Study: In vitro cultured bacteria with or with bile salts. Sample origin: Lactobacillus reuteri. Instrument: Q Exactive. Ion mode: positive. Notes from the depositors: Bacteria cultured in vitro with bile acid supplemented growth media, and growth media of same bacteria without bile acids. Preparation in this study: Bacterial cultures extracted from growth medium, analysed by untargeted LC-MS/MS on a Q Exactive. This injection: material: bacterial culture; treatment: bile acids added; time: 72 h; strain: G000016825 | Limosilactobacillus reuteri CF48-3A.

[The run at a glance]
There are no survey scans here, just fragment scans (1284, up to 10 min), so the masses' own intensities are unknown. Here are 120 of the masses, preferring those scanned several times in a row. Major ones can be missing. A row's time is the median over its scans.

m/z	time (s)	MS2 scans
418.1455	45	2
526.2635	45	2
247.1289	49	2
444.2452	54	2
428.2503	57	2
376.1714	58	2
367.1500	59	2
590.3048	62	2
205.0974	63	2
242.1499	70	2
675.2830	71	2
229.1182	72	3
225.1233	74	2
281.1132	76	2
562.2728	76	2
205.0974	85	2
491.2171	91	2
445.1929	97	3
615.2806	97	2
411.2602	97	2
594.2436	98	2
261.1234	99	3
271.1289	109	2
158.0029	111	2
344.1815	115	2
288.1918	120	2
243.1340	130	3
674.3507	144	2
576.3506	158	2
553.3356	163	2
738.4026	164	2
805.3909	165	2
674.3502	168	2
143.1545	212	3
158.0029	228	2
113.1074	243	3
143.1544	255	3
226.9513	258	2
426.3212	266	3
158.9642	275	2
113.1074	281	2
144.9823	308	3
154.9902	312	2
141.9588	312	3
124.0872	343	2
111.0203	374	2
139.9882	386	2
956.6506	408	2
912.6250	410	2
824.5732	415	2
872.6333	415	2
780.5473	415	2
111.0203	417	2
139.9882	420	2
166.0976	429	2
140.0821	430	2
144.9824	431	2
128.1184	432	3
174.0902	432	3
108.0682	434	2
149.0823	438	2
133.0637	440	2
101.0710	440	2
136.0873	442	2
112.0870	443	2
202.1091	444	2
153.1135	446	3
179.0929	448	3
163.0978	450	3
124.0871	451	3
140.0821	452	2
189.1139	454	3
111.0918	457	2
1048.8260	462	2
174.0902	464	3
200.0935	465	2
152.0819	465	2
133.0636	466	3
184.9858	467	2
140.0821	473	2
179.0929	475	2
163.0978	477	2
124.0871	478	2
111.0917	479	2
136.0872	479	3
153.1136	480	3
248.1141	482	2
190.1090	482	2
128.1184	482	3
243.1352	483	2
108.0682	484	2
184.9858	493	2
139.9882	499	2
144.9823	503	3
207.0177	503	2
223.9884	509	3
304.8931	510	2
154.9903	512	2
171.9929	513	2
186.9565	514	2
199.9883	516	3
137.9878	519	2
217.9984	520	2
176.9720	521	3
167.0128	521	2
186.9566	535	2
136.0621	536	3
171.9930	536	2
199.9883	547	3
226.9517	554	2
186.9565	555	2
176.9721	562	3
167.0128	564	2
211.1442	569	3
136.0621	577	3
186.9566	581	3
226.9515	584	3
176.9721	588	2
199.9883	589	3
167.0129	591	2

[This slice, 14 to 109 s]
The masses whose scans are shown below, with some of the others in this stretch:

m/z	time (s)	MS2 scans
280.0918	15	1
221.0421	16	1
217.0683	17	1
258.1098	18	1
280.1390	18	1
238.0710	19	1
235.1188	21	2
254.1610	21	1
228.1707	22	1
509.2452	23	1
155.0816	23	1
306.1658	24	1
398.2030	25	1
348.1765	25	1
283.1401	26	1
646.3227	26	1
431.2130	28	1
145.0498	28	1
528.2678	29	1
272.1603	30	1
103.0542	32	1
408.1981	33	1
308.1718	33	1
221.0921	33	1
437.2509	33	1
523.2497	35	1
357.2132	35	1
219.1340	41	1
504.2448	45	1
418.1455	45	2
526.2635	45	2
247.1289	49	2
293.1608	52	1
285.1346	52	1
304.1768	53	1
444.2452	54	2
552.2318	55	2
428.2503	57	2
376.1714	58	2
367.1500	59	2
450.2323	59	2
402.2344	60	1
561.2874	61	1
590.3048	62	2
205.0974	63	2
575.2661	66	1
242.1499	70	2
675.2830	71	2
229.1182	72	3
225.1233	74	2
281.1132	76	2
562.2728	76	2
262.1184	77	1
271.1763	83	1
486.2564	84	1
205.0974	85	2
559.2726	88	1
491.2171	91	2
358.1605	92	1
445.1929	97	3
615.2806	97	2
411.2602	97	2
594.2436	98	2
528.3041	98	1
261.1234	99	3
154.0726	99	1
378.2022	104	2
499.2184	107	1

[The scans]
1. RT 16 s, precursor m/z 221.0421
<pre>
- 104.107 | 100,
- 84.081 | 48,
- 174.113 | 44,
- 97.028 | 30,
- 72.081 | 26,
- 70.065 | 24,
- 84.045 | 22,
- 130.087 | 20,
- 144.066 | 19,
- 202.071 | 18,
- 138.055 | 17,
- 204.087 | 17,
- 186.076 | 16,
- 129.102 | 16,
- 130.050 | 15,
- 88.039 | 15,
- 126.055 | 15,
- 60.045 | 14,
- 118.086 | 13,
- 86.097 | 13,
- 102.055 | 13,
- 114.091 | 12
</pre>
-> Fragments with one fitting formula: 144.066 C6H10NO3+, 97.028 C5H5O2+, 84.045 C4H6NO+, 72.081 C4H10N+, 70.065 C4H8N+. No confident formula. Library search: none.

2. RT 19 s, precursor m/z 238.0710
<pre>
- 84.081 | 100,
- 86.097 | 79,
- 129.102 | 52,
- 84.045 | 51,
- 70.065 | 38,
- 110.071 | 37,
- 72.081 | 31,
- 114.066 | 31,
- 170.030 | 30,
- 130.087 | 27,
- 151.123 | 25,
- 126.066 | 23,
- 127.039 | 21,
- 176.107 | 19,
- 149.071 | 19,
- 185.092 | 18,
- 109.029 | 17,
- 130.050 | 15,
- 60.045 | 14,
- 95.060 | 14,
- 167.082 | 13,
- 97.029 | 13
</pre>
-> Neutral losses: C5H7NO3 to 109.029. Tentative composition C11H12NO5+. May be an in-source fragment.

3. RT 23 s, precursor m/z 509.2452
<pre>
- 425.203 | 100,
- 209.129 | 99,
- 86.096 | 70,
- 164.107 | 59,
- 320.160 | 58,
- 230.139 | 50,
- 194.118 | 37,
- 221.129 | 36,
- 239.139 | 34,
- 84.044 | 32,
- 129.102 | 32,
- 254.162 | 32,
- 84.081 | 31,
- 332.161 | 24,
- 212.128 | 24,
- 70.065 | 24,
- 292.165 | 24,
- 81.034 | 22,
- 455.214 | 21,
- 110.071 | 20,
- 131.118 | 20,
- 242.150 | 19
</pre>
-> Neutral losses: 3 H2O to 455.214. Likely formula C20H36N4O11 ([M+H]+, ion C20H37N4O11+). This scan alone may not settle the call. Confidence 0.71.

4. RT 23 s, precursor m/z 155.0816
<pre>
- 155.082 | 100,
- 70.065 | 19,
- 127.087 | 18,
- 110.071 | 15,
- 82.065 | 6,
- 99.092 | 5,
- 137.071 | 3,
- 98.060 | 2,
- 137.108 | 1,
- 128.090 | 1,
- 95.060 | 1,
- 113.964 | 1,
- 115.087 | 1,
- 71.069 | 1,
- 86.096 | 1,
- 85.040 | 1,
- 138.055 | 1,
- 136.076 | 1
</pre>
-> Neutral losses: H2O to 137.071, CO to 127.087. Likely Cyclo-prolylglycine, O=C1NCC(=O)N2CCCC12 or a close isomer (C7H10N2O2, [M+H]+). Confidence 0.86. Class: Carboxylic acids and derivatives.

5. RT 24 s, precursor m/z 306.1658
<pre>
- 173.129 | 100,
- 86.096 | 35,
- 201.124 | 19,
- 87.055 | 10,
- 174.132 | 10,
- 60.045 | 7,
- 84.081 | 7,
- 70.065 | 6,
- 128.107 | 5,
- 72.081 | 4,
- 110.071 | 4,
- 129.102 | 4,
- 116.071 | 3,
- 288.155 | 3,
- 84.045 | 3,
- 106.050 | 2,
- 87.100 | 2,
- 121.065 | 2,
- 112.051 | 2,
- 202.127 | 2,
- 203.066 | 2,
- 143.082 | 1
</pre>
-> Likely formula C12H23N3O6 ([M+H]+, ion C12H24N3O6+). Confidence 0.98. Class: Polypeptides.
Chance of each structure for C12H23N3O6 [M+H]+:
- Ser-Leu-Ser, CC(C)CC(NC(=O)C(N)CO)C(=O)NC(CO)C(=O)O, p=16%
- Ser-Ile-Ser, CCC(C)C(NC(=O)C(N)CO)C(=O)NC(CO)C(=O)O, p=4%
- not listed, p=80%

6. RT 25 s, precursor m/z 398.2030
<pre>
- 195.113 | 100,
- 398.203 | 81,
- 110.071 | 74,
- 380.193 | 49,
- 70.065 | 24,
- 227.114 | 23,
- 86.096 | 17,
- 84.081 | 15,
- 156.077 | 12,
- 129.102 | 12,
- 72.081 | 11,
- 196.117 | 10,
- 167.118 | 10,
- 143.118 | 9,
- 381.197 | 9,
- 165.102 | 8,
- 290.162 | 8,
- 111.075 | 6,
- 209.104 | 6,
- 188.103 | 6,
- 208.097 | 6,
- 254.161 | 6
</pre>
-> Neutral losses: H2O to 380.193. Fragments with one fitting formula: 156.077 C6H10N3O2+, 110.071 C5H8N3+, 86.096 C5H12N+, 84.081 C5H10N+, 70.065 C4H8N+. Ranked ion formulas (unconfirmed): C17H28N5O6+, score 0.86. The first would be C17H27N5O6 as [M+H]+. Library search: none. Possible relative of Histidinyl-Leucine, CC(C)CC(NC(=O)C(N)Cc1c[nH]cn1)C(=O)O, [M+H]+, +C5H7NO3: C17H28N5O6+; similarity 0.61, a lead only.

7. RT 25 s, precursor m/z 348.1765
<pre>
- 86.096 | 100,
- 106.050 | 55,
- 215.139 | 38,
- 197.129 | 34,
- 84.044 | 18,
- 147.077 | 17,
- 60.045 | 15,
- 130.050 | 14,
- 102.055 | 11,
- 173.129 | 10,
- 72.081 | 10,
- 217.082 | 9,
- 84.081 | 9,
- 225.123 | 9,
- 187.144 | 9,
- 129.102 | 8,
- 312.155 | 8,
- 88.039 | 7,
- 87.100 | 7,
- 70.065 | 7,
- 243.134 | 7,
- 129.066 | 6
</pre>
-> [M+H]+ of C14H25N3O7; a weak lead is Glu-Leu-Ser, CC(C)CC(NC(=O)C(N)CCC(=O)O)C(=O)NC(CO)C(=O)O or something close to it. Confidence 0.51. Class: Polypeptides.
Chance of each structure for C14H25N3O7 [M+H]+:
- Glu-Leu-Ser, CC(C)CC(NC(=O)C(N)CCC(=O)O)C(=O)NC(CO)C(=O)O, p=5%
- Leu-Glu-Ser, CC(C)CC(N)C(=O)NC(CCC(=O)O)C(=O)NC(CO)C(=O)O, p=4%
- Ile-Glu-Ser, CCC(C)C(N)C(=O)NC(CCC(=O)O)C(=O)NC(CO)C(=O)O, p=4%
- not listed, p=87%

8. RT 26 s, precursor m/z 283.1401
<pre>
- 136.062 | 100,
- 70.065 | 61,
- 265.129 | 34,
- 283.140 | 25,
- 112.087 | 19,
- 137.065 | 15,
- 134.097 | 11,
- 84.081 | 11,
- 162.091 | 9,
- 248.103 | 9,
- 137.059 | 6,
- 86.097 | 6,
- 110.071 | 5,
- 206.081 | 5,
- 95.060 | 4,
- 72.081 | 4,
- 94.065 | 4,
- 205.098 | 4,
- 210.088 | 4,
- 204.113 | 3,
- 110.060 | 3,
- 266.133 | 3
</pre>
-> Neutral losses: H2O to 265.129. Likely formula C12H18N4O4 ([M+H]+, ion C12H19N4O4+). Confidence 0.87. Class: Carboxylic acids and derivatives. This scan alone may not settle the call.
Chance of each structure for C12H18N4O4 [M+H]+:
- N=C(N)NCCCC(C(=O)O)n1c(C=O)ccc1CO (in silico), p=12%
- NC(N)=NCCCC(N=Cc1ccc(CO)o1)C(=O)O, p=8%
- not listed, p=80%

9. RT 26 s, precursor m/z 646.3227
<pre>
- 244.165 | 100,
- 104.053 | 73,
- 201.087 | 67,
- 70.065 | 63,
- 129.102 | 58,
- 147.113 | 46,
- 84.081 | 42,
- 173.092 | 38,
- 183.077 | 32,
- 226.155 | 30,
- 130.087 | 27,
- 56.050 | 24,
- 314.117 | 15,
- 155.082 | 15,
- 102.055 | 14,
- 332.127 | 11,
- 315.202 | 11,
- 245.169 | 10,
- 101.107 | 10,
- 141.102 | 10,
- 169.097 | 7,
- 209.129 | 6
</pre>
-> Likely CSCCC(NC(=O)C(C)NC(=O)C(N)CCC(=O)O)C(=O)NC(C)C(=O)N1CCCC1C(=O)NC(CCCCN)C(=O)O or a close isomer (C27H47N7O9S, [M+H]+). Confidence 0.73. Class: Polypeptides.

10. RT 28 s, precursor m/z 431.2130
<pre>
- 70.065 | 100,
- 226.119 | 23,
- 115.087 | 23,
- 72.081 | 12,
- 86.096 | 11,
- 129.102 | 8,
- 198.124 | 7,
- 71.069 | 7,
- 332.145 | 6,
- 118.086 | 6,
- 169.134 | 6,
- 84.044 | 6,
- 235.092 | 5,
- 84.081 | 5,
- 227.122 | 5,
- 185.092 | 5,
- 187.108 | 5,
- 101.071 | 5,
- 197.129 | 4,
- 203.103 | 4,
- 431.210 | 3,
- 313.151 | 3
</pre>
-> Likely formula C18H30N4O8 ([M+H]+, ion C18H31N4O8+). This scan alone may not settle the call. Confidence 0.71.

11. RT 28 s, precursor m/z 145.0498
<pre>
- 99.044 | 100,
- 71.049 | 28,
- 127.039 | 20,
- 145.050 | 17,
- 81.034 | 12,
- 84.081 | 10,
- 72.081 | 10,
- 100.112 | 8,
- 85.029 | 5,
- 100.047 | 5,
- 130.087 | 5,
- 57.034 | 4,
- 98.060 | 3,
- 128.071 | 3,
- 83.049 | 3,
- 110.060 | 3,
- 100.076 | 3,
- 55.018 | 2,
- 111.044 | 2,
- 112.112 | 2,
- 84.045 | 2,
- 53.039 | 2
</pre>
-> Neutral losses: H2O to 127.039, CH2O2 to 99.044, CH2O2 + H2O to 81.034, C2H2O3 to 71.049. Fragments with one fitting formula: 127.039 C6H7O3+, 99.044 C5H7O2+, 85.029 C4H5O2+, 81.034 C5H5O+, 71.049 C4H7O+. No confident formula. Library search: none.

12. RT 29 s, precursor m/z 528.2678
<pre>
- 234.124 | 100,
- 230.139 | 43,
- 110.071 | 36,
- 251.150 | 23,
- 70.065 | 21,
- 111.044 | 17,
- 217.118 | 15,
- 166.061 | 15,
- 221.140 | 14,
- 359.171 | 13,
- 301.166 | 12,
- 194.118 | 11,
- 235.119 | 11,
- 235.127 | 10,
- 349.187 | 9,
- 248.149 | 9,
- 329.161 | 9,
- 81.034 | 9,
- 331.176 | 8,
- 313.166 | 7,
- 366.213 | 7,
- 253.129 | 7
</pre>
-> Likely formula C23H37N5O9 ([M+H]+, ion C23H38N5O9+). Confidence 0.79.
Chance of each structure for C23H37N5O9 [M+H]+:
- CC(C)CC(NCC(=O)C(O)C(O)C(O)CO)C(=O)NC(Cc1cnc[nH]1)C(=O)N1CCCC1C(=O)O (in silico), p=17%
- CCC(C)C(NCC(=O)C(O)C(O)C(O)CO)C(=O)NC(Cc1cnc[nH]1)C(=O)N1CCCC1C(=O)O (in silico), p=3%
- not listed, p=80%

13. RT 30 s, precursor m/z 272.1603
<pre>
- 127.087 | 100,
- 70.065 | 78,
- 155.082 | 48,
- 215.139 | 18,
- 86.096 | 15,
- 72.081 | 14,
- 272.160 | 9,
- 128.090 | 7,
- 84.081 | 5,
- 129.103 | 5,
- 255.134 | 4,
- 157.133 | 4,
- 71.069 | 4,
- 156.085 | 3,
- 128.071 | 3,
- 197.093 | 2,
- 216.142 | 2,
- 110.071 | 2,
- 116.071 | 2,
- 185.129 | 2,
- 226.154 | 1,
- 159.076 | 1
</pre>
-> [M+H]+ of C12H21N3O4; a weak lead is Gly-Pro-Val, CC(C)C(NC(=O)C1CCCN1C(=O)CN)C(=O)O or something close to it. Confidence 0.67. Class: Polypeptides.

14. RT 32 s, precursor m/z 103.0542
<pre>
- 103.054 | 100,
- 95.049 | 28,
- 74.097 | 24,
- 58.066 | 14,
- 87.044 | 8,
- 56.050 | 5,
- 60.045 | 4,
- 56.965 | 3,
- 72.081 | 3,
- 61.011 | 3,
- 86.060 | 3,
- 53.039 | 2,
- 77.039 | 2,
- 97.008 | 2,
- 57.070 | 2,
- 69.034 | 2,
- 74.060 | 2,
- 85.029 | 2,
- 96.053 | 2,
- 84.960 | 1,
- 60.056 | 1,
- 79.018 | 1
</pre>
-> The ion is C8H7+. Another ion of the same compound would help confirm this.

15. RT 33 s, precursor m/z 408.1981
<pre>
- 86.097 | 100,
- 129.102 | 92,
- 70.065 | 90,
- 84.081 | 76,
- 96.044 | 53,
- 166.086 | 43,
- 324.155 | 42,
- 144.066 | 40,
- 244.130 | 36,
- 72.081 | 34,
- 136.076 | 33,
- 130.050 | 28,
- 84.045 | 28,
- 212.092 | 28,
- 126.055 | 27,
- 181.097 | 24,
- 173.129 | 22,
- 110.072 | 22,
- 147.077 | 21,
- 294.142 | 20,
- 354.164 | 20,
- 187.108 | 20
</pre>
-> Tentative composition C16H30N3O9+. Confidence 0.74.

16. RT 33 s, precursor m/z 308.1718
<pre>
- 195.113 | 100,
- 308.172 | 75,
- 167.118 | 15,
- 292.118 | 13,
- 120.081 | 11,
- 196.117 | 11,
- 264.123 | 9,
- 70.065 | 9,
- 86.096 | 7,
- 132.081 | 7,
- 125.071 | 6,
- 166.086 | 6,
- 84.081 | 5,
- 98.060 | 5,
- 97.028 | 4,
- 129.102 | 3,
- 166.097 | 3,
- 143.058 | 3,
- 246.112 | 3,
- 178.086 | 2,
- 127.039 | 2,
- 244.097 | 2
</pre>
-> Tentative composition C14H22N5O3+. Another ion of the same compound would help confirm this. Confidence 0.70.

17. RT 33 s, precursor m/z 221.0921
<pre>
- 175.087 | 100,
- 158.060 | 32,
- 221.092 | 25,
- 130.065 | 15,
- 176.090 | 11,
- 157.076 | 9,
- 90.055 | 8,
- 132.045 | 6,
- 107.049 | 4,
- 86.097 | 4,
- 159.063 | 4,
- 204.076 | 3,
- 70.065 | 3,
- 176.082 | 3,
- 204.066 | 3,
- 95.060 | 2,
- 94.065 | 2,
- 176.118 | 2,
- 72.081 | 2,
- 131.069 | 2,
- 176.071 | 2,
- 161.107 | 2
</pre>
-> Neutral losses: CH2O2 to 175.087. Tentatively Oxindolylalanine, NC(CC1C(=O)Nc2ccccc21)C(=O)O (C11H12N2O3, [M+H]+). Confidence 0.62.
Chance of each structure for C11H12N2O3 [M+H]+:
- Oxindolylalanine, NC(CC1C(=O)Nc2ccccc21)C(=O)O, p=62%
- O=C(O)C1CC2c3ccccc3NOC2N1, p=4%
- 2-(3-amino-2-oxo-3,4-dihydro-1H-quinolin-4-yl)acetic acid, NC1C(=O)Nc2ccccc2C1CC(=O)O, p=4%
- O=C(O)C1CC2(O)c3ccccc3NC2N1, p=3%
- not listed, p=27%

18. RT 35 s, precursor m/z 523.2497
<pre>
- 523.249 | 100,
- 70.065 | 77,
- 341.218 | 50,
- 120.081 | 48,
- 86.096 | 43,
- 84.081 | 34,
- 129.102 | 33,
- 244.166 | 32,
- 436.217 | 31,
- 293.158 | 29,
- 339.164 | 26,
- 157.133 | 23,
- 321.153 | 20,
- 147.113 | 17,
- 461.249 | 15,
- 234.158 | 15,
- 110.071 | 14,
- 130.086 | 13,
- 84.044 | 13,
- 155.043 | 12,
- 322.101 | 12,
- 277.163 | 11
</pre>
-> Likely formula C21H36N6O8 ([M+Na]+, ion C21H36N6NaO8+). Another ion of the same compound would help confirm this. Confidence 0.75.

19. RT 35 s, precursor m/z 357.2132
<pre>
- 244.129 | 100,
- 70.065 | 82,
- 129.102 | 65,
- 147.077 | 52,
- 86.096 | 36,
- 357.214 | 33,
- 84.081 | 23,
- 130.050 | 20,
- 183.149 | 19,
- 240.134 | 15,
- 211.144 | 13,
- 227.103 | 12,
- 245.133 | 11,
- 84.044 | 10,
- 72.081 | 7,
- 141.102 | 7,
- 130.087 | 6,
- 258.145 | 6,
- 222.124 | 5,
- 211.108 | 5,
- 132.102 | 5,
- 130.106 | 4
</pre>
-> Likely formula C16H28N4O5 ([M+H]+, ion C16H29N4O5+). Confidence 0.98.
Chance of each structure for C16H28N4O5 [M+H]+:
- Leu-Pro-Gln, CC(C)CC(N)C(=O)N1CCCC1C(=O)NC(CCC(N)=O)C(=O)O, p=15%
- Ile-Pro-Gln, CCC(C)C(N)C(=O)N1CCCC1C(=O)NC(CCC(N)=O)C(=O)O, p=12%
- not listed, p=73%

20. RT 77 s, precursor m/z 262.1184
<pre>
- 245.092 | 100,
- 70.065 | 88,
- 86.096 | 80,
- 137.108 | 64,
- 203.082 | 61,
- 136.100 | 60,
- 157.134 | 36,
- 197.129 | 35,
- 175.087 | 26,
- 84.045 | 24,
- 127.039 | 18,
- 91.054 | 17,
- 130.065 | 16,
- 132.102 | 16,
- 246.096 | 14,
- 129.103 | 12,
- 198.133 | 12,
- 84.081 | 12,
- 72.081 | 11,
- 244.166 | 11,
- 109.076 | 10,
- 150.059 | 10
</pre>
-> Neutral losses: NH3 to 245.092. The ion is C13H16N3O3+. This scan alone may not settle the call. Confidence 0.96.

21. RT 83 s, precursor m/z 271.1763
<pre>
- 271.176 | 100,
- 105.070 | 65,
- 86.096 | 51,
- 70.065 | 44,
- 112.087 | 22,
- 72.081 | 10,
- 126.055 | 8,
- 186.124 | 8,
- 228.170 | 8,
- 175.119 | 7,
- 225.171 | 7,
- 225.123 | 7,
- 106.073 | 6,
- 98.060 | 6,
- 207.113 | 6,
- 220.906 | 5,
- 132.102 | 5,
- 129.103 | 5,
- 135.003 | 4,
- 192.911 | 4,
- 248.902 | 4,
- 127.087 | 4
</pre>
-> Neutral losses: HNCO to 228.170, CH2O2 to 225.171. Likely formula C12H22N4O3 ([M+H]+, ion C12H23N4O3+). Confidence 0.82.

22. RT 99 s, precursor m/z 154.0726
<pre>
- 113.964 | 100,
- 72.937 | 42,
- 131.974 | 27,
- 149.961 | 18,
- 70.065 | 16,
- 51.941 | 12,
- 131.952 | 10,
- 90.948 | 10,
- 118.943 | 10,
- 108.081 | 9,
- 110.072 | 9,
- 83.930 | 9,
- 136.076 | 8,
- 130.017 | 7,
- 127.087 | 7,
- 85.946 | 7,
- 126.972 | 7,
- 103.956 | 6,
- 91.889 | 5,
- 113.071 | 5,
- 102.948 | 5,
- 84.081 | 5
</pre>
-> Tentative composition C5H8N5O+. Another ion of the same compound would help confirm this. Some main peaks are unassigned, so the spectrum may be mixed.

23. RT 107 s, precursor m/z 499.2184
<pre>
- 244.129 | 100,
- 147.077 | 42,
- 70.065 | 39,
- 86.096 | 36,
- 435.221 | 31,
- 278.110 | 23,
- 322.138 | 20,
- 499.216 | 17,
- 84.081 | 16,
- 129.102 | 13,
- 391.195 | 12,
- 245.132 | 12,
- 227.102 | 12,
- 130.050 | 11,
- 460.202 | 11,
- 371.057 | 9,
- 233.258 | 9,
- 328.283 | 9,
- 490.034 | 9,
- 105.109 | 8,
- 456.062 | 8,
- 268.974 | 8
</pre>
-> Tentative composition C20H36N4NaO7S+. Another ion of the same compound would help confirm this. Confidence 0.73.

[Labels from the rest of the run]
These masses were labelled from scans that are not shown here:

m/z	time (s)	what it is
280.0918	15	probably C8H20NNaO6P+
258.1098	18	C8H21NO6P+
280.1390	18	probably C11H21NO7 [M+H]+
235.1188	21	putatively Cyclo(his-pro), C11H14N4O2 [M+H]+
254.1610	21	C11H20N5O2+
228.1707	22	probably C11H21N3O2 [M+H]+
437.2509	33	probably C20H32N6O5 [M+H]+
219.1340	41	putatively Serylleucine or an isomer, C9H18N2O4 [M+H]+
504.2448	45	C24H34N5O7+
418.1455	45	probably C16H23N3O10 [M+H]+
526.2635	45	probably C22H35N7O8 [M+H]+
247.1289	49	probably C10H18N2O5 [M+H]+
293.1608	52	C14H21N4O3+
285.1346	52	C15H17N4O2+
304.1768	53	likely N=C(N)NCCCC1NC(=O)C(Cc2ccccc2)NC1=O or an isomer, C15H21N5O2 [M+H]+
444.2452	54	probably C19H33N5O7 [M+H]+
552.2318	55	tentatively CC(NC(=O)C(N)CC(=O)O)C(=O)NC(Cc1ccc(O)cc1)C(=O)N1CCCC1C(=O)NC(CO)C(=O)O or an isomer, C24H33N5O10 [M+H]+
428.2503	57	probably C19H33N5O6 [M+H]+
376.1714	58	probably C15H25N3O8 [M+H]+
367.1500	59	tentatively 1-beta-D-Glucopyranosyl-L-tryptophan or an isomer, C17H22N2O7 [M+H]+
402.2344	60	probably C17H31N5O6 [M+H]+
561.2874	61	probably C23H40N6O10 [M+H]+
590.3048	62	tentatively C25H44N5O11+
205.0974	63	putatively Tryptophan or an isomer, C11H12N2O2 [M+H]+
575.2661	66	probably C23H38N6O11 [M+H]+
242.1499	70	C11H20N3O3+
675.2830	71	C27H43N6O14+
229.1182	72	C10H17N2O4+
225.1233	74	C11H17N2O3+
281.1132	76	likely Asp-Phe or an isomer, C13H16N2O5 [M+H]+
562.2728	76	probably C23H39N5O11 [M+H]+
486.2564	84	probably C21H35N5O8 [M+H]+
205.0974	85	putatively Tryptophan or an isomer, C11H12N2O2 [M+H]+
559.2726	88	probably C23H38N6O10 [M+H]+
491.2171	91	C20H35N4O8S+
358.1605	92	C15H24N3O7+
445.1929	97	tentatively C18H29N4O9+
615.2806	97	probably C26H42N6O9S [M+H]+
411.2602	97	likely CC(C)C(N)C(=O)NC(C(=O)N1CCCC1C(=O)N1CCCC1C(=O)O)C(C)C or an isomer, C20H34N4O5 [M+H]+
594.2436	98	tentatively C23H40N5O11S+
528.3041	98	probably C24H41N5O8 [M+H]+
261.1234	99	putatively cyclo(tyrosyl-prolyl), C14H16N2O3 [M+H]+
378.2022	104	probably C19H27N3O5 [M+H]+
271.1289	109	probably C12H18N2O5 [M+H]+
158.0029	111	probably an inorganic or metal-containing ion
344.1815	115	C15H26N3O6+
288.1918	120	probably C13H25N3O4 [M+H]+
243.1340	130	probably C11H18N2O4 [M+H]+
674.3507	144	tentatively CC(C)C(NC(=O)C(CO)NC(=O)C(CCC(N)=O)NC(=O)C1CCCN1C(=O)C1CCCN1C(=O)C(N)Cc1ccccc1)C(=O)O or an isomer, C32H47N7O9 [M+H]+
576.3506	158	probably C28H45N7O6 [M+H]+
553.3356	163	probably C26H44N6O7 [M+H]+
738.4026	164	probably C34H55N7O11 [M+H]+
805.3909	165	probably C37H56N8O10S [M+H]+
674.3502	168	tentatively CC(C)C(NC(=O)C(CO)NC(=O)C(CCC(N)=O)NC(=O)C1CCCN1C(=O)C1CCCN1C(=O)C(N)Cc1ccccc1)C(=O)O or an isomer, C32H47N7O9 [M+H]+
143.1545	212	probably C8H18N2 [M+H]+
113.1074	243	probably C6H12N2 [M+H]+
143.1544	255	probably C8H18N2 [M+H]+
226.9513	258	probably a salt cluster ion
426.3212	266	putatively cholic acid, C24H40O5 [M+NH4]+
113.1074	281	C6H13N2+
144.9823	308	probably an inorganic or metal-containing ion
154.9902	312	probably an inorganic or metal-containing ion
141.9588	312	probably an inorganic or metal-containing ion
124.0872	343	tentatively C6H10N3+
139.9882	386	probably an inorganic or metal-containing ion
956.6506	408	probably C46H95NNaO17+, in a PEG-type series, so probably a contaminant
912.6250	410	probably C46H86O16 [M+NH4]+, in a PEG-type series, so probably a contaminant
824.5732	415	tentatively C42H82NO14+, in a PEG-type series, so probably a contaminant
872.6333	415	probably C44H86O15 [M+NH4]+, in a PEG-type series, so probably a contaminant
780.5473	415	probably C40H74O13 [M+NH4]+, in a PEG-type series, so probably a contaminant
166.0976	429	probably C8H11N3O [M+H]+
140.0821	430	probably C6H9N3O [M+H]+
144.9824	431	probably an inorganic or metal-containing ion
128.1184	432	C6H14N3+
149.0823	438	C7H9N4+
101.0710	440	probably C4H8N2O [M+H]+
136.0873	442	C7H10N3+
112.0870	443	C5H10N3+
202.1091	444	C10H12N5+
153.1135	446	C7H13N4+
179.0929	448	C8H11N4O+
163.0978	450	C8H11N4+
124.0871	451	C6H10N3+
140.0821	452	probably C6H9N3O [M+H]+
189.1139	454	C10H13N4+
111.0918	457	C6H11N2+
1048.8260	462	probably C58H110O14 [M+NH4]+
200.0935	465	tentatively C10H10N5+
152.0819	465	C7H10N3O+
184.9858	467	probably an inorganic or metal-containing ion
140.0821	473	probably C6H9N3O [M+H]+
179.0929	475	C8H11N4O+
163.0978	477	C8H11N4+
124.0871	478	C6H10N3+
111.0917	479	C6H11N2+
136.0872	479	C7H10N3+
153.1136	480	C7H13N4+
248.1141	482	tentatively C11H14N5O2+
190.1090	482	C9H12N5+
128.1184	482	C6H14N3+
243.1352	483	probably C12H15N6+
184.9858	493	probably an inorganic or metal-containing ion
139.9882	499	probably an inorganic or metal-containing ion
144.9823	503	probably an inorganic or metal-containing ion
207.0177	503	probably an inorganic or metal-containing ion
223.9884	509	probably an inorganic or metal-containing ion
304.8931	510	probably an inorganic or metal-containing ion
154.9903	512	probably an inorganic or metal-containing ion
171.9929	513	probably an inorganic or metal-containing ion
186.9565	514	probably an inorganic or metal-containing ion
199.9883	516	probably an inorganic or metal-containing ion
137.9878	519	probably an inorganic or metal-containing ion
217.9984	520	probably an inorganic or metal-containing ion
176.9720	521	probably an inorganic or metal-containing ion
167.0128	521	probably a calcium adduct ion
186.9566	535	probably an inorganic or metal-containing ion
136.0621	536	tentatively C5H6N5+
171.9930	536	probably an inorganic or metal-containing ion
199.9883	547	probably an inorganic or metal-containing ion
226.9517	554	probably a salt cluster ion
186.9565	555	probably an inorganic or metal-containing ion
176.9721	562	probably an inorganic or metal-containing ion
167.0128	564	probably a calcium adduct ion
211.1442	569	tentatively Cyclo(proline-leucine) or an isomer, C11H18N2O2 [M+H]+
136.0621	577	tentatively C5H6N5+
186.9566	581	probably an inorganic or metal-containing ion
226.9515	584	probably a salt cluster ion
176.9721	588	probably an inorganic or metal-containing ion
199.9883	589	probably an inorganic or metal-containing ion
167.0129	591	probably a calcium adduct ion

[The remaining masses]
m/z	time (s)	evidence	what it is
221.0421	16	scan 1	unknown
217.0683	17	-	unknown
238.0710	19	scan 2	tentatively C11H12NO5+
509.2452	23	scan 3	probably C20H36N4O11 [M+H]+
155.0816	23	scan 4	likely Cyclo-prolylglycine or an isomer, C7H10N2O2 [M+H]+
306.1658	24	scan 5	probably C12H23N3O6 [M+H]+
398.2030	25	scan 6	unknown
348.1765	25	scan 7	tentatively Glu-Leu-Ser or an isomer, C14H25N3O7 [M+H]+
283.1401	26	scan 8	probably C12H18N4O4 [M+H]+
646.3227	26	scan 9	likely CSCCC(NC(=O)C(C)NC(=O)C(N)CCC(=O)O)C(=O)NC(C)C(=O)N1CCCC1C(=O)NC(CCCCN)C(=O)O or an isomer, C27H47N7O9S [M+H]+
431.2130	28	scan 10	probably C18H30N4O8 [M+H]+
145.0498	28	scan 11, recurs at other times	unknown (perhaps background, or a peak's tail)
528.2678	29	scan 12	probably C23H37N5O9 [M+H]+
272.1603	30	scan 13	tentatively Gly-Pro-Val or an isomer, C12H21N3O4 [M+H]+
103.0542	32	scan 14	probably C8H7+
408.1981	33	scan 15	tentatively C16H30N3O9+
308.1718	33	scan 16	tentatively C14H22N5O3+
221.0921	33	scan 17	tentatively Oxindolylalanine, C11H12N2O3 [M+H]+
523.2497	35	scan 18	probably C21H36N6O8 [M+Na]+
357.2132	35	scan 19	probably C16H28N4O5 [M+H]+
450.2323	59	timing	probably [M+Na]+ of the molecule that gives 428.2503 (C19H33N5O6)
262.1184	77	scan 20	probably C13H16N3O3+
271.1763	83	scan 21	probably C12H22N4O3 [M+H]+
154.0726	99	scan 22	tentatively C5H8N5O+ (the spectrum may be mixed)
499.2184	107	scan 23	tentatively C20H36N4NaO7S+
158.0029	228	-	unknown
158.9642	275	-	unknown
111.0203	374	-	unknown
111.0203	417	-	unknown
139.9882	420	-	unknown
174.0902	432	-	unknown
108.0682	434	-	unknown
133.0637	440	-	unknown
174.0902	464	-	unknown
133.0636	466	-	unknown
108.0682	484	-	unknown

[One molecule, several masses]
- At 57 s, 2 masses probably come from one molecule, C19H33N5O6: 428.2503 [M+H]+ and 450.2323 [M+Na]+.